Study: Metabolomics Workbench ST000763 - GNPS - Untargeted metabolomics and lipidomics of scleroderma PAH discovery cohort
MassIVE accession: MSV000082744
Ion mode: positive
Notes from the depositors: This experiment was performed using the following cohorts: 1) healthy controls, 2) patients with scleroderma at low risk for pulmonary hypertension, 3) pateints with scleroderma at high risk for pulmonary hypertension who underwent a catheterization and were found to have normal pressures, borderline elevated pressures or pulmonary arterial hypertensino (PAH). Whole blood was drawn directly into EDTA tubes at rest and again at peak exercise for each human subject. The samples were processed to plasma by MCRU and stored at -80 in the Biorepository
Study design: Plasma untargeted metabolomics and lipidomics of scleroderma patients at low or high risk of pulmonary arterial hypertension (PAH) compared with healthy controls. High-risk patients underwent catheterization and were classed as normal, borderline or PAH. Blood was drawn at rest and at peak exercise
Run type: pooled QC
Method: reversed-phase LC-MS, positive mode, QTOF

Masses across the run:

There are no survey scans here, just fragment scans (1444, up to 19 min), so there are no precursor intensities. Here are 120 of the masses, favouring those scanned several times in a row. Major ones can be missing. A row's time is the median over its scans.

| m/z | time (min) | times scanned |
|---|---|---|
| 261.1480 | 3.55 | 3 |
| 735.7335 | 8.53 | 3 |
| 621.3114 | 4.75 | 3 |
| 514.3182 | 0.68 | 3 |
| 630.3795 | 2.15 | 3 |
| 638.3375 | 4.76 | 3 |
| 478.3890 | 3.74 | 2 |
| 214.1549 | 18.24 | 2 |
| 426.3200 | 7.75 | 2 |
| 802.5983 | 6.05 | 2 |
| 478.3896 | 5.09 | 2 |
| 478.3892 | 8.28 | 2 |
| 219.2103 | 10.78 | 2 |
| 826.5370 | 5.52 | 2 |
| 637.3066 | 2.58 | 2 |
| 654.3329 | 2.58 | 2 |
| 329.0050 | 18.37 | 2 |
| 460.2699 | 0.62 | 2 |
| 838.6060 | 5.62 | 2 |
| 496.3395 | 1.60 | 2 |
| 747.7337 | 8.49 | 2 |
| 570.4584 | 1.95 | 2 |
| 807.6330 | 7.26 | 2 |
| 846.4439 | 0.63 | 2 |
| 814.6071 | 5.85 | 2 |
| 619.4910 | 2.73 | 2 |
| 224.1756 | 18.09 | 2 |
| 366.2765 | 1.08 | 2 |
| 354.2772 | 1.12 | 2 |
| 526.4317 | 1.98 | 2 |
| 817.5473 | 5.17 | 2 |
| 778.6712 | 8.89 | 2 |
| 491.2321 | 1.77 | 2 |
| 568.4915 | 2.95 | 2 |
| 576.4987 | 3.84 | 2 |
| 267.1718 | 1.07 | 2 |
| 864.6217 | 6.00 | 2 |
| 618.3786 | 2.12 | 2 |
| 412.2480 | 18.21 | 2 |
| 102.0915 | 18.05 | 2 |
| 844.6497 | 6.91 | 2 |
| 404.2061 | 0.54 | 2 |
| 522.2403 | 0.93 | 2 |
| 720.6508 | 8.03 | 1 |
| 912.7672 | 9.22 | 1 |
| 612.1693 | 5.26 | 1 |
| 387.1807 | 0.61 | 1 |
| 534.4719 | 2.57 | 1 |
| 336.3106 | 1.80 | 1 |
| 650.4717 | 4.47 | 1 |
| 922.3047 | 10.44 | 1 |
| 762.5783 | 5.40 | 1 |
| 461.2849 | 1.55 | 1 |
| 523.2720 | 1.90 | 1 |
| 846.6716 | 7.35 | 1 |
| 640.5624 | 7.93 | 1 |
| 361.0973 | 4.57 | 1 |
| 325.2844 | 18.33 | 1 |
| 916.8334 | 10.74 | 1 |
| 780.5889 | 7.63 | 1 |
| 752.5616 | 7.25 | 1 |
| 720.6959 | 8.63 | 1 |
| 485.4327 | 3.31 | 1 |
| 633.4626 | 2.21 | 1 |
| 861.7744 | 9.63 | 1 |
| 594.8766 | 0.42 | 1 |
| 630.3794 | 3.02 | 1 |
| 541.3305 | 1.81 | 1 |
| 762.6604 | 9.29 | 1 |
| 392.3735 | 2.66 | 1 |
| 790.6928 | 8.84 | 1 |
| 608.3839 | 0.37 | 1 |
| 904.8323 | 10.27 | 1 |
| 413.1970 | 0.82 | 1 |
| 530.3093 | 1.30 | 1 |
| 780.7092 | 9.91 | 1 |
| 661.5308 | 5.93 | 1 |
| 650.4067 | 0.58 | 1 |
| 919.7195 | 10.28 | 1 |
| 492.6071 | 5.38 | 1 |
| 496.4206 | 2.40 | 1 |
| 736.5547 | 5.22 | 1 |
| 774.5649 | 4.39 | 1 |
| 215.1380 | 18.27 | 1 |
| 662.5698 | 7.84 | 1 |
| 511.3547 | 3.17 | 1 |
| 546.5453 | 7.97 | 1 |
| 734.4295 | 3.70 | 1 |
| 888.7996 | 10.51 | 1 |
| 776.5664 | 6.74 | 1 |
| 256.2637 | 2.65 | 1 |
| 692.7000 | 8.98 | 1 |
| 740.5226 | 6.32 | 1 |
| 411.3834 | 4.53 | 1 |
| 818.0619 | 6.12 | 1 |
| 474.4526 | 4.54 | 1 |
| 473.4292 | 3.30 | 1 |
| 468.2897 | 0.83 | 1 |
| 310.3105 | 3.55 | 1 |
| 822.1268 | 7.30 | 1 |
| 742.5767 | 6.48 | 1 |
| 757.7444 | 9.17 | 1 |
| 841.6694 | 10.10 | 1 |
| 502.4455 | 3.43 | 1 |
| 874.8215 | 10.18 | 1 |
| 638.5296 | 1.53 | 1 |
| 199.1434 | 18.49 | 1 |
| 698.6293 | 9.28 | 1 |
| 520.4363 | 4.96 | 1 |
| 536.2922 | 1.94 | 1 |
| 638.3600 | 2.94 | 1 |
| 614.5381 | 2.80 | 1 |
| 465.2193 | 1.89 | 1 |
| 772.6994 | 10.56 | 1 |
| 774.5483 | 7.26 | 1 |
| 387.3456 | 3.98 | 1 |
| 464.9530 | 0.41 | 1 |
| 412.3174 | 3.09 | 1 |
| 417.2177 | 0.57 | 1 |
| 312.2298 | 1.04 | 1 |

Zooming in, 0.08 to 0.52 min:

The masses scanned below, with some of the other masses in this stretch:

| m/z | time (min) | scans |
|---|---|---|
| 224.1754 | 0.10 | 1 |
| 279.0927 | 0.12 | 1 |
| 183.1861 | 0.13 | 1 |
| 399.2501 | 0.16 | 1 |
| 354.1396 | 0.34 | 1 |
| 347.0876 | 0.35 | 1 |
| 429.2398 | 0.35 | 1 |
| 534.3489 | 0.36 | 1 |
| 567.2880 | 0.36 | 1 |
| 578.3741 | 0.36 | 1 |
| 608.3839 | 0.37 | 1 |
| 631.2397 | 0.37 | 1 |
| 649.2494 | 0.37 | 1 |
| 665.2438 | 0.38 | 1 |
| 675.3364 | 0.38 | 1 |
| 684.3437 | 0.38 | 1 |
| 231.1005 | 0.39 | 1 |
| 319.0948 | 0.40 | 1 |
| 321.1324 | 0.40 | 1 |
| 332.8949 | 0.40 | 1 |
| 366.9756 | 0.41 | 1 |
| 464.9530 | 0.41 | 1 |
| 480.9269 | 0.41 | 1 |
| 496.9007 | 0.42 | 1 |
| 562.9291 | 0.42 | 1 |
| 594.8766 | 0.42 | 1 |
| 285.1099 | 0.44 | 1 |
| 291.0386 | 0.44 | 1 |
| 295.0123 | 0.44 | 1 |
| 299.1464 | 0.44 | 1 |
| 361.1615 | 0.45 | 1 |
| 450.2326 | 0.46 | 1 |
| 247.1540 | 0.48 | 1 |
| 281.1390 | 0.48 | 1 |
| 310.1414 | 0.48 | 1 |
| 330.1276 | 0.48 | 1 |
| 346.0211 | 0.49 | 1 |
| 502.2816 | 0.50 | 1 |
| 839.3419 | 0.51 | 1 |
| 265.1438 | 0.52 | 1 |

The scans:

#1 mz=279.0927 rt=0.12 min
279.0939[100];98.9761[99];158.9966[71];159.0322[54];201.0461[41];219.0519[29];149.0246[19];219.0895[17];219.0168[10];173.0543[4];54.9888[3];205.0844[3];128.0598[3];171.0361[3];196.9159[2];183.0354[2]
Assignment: Composition C18H16OP+; not identified further. Much of the strong signal is not assigned to this ion.

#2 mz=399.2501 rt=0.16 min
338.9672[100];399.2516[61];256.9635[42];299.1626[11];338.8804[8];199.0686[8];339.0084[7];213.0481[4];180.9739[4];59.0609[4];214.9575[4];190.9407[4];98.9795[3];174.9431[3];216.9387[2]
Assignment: Best ion formula, uncertain: C18H40O7P+. Much of the strong signal is not assigned to this ion.

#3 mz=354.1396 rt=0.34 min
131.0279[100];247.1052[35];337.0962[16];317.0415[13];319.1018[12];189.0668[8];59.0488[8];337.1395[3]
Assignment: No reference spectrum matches. No confident formula. Precursor loses H2O + NH3 to 319.1018. Small ions: 59.0488 C3H7O+.

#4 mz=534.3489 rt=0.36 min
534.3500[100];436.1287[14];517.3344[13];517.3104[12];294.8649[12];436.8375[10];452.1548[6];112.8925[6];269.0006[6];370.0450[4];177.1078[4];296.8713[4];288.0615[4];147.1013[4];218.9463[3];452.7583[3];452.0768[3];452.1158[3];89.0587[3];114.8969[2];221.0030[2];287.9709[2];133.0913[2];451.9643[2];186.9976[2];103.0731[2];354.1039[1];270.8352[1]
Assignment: Best ion formula, uncertain: C23H52NO12+. This spectrum alone may not be enough to confirm it.

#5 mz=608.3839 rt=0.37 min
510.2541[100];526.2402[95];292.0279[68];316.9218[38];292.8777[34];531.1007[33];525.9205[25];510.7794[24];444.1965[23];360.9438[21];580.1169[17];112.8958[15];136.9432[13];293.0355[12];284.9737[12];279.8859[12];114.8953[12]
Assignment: Best ion formula, uncertain: C26H58NO14+. This scan alone may not settle the call.

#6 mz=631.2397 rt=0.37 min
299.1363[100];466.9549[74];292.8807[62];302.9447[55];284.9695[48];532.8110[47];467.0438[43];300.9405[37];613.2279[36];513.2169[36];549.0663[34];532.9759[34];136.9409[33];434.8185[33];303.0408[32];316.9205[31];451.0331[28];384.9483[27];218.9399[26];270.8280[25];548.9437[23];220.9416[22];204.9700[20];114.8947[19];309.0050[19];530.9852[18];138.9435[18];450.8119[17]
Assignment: Composition C33H35N4O9+; not identified further. This scan alone may not settle the call.

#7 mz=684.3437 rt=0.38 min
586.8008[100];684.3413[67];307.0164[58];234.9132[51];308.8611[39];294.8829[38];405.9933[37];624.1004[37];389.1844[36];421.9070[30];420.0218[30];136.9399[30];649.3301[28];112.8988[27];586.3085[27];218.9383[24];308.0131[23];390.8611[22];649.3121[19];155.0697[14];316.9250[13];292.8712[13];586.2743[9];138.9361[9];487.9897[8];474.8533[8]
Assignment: Composition C30H54NO16+; not identified further. This scan alone may not settle the call.

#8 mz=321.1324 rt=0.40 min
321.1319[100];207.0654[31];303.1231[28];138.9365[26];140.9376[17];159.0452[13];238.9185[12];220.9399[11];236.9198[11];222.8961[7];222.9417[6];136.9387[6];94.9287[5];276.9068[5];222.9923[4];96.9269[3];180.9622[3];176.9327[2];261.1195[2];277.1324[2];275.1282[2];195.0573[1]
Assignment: Best ion formula, uncertain: C17H21O6+. This scan alone may not settle the call.

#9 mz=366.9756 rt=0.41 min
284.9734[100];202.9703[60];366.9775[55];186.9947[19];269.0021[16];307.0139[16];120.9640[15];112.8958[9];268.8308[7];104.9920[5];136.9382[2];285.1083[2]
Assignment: Reads as inorganic or metal-containing ion. Confidence 0.80.

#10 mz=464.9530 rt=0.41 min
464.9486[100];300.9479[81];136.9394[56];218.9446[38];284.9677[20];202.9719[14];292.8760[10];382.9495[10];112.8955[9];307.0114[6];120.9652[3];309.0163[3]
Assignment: Reads as inorganic or metal-containing ion. Confidence 0.80.

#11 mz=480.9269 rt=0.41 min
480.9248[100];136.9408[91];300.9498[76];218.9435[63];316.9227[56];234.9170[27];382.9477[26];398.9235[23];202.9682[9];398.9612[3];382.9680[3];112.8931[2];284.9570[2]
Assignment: Reads as inorganic or metal-containing ion. Confidence 0.80.

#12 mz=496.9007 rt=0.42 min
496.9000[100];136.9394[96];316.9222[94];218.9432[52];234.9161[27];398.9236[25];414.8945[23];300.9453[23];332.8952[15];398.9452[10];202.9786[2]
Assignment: Reads as inorganic or metal-containing ion. Confidence 0.80.

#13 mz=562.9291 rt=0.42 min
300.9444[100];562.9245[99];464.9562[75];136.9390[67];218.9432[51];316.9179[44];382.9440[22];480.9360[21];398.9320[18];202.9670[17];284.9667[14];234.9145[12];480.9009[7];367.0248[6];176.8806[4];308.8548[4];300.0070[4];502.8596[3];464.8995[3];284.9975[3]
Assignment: Reads as inorganic or metal-containing ion. Confidence 0.80.

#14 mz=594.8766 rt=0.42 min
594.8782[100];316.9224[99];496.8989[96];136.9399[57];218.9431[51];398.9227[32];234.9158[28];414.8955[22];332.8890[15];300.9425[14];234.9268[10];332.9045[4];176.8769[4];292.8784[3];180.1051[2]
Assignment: Reads as inorganic or metal-containing ion. Confidence 0.80.

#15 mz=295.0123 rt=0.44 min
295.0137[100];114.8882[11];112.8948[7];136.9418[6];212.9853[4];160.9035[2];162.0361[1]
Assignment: Reads as inorganic or metal-containing ion. Confidence 0.80.

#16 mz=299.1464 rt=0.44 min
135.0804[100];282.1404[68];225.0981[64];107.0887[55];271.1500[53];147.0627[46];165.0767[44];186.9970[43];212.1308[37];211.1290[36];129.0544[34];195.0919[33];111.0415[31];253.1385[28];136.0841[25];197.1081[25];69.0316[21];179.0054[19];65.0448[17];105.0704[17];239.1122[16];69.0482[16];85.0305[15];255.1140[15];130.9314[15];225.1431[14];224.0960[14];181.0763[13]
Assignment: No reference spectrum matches. No confident formula. Small ions: 105.0704 C8H9+.

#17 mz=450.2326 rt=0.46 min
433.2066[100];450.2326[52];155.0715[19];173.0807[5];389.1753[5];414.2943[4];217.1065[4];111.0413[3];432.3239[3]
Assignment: Best ion formula, uncertain: C20H36NO10+. This ion alone may not settle the call. Confidence 0.63.
Fragment ions: 173.0807 C8H13O4+ | 217.1065 C10H17O5+ | 433.2066 C20H33O10+ loss of NH3 | 450.2326 C20H36NO10+ (precursor)

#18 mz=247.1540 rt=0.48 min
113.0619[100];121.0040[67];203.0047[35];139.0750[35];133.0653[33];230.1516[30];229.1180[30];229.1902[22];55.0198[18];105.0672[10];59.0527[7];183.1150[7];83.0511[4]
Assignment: Likely formula C12H22O5 ([M+H]+, ion C12H23O5+).

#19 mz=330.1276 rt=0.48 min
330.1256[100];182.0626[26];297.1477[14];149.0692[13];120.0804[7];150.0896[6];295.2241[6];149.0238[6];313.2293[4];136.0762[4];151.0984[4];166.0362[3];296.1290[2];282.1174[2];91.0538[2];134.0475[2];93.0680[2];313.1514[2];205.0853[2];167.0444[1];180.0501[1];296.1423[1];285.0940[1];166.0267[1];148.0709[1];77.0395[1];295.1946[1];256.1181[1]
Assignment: [M+H]+ of C17H19N3O2S: Ufiprazole, COc1ccc2nc(SCc3ncc(C)c(OC)c3C)[nH]c2c1. Confidence 0.91. Likely class: Benzimidazoles. This scan alone may not settle the call.
Fragment ions: 91.0538 C7H7+ | 120.0804 C8H10N+ | 136.0762 C8H10NO+ (*c1ncc(C)c(OC)c1C) | 151.0984 C9H13NO+• | 182.0626 C9H12NOS+ (*SCc1ncc(C)c(OC)c1C) | 297.1477 C17H19N3O2+• | 330.1256 C17H20N3O2S+ (precursor)
Chance of each structure for C17H19N3O2S [M+H]+: Ufiprazole, COc1ccc2nc(SCc3ncc(C)c(OC)c3C)[nH]c2c1 0.91 | none of these 0.09

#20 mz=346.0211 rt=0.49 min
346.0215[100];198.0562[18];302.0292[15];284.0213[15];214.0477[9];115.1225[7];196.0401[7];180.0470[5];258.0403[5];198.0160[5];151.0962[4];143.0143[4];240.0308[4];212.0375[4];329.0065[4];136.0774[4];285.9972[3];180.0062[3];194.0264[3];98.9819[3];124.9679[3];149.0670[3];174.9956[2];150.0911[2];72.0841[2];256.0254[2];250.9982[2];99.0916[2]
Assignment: Reads as metal adduct ion. Confidence 0.55.

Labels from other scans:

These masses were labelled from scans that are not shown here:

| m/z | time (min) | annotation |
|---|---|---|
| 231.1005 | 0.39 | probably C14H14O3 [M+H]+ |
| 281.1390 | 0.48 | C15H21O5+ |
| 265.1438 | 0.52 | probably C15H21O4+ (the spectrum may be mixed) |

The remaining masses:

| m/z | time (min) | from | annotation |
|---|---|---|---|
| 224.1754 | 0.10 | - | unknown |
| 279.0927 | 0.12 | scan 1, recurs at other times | probably C18H16OP+ (the spectrum may be mixed) (perhaps background, or a peak's tail) |
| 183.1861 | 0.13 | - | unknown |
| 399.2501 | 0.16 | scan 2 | tentatively C18H40O7P+ (the spectrum may be mixed) |
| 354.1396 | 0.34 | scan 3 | unknown |
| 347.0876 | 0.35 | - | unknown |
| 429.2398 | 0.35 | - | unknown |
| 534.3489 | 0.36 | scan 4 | tentatively C23H52NO12+ |
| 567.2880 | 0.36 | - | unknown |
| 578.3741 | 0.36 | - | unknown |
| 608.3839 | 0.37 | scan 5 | tentatively C26H58NO14+ |
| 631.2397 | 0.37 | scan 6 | probably C33H35N4O9+ |
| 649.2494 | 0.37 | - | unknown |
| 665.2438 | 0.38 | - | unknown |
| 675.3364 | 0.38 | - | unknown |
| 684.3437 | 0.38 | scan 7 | probably C30H54NO16+ |
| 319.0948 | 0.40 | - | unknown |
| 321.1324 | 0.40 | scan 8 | tentatively C17H21O6+ |
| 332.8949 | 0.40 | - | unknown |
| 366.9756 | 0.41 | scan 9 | probably an inorganic or metal-containing ion |
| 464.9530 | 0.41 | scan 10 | probably an inorganic or metal-containing ion |
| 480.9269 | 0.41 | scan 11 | probably an inorganic or metal-containing ion |
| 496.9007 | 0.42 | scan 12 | probably an inorganic or metal-containing ion |
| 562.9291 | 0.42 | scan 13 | probably an inorganic or metal-containing ion |
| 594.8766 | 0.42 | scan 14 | probably an inorganic or metal-containing ion |
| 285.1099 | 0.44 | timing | probably [M+K]+ of the molecule that gives 247.1540 (C12H22O5) |
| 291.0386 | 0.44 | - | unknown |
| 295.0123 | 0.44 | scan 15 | probably an inorganic or metal-containing ion |
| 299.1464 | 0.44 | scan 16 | unknown |
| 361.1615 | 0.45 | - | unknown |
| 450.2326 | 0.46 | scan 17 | tentatively C20H36NO10+ |
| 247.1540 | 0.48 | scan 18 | probably C12H22O5 [M+H]+ |
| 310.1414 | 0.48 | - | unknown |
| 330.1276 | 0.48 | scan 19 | likely Ufiprazole, C17H19N3O2S [M+H]+ |
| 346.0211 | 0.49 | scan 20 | probably a metal adduct ion |
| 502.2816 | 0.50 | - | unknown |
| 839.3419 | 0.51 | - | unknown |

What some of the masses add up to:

- At 0.48 min, 2 masses probably come from one molecule, C12H22O5: 247.1540 [M+H]+ and 285.1099 [M+K]+.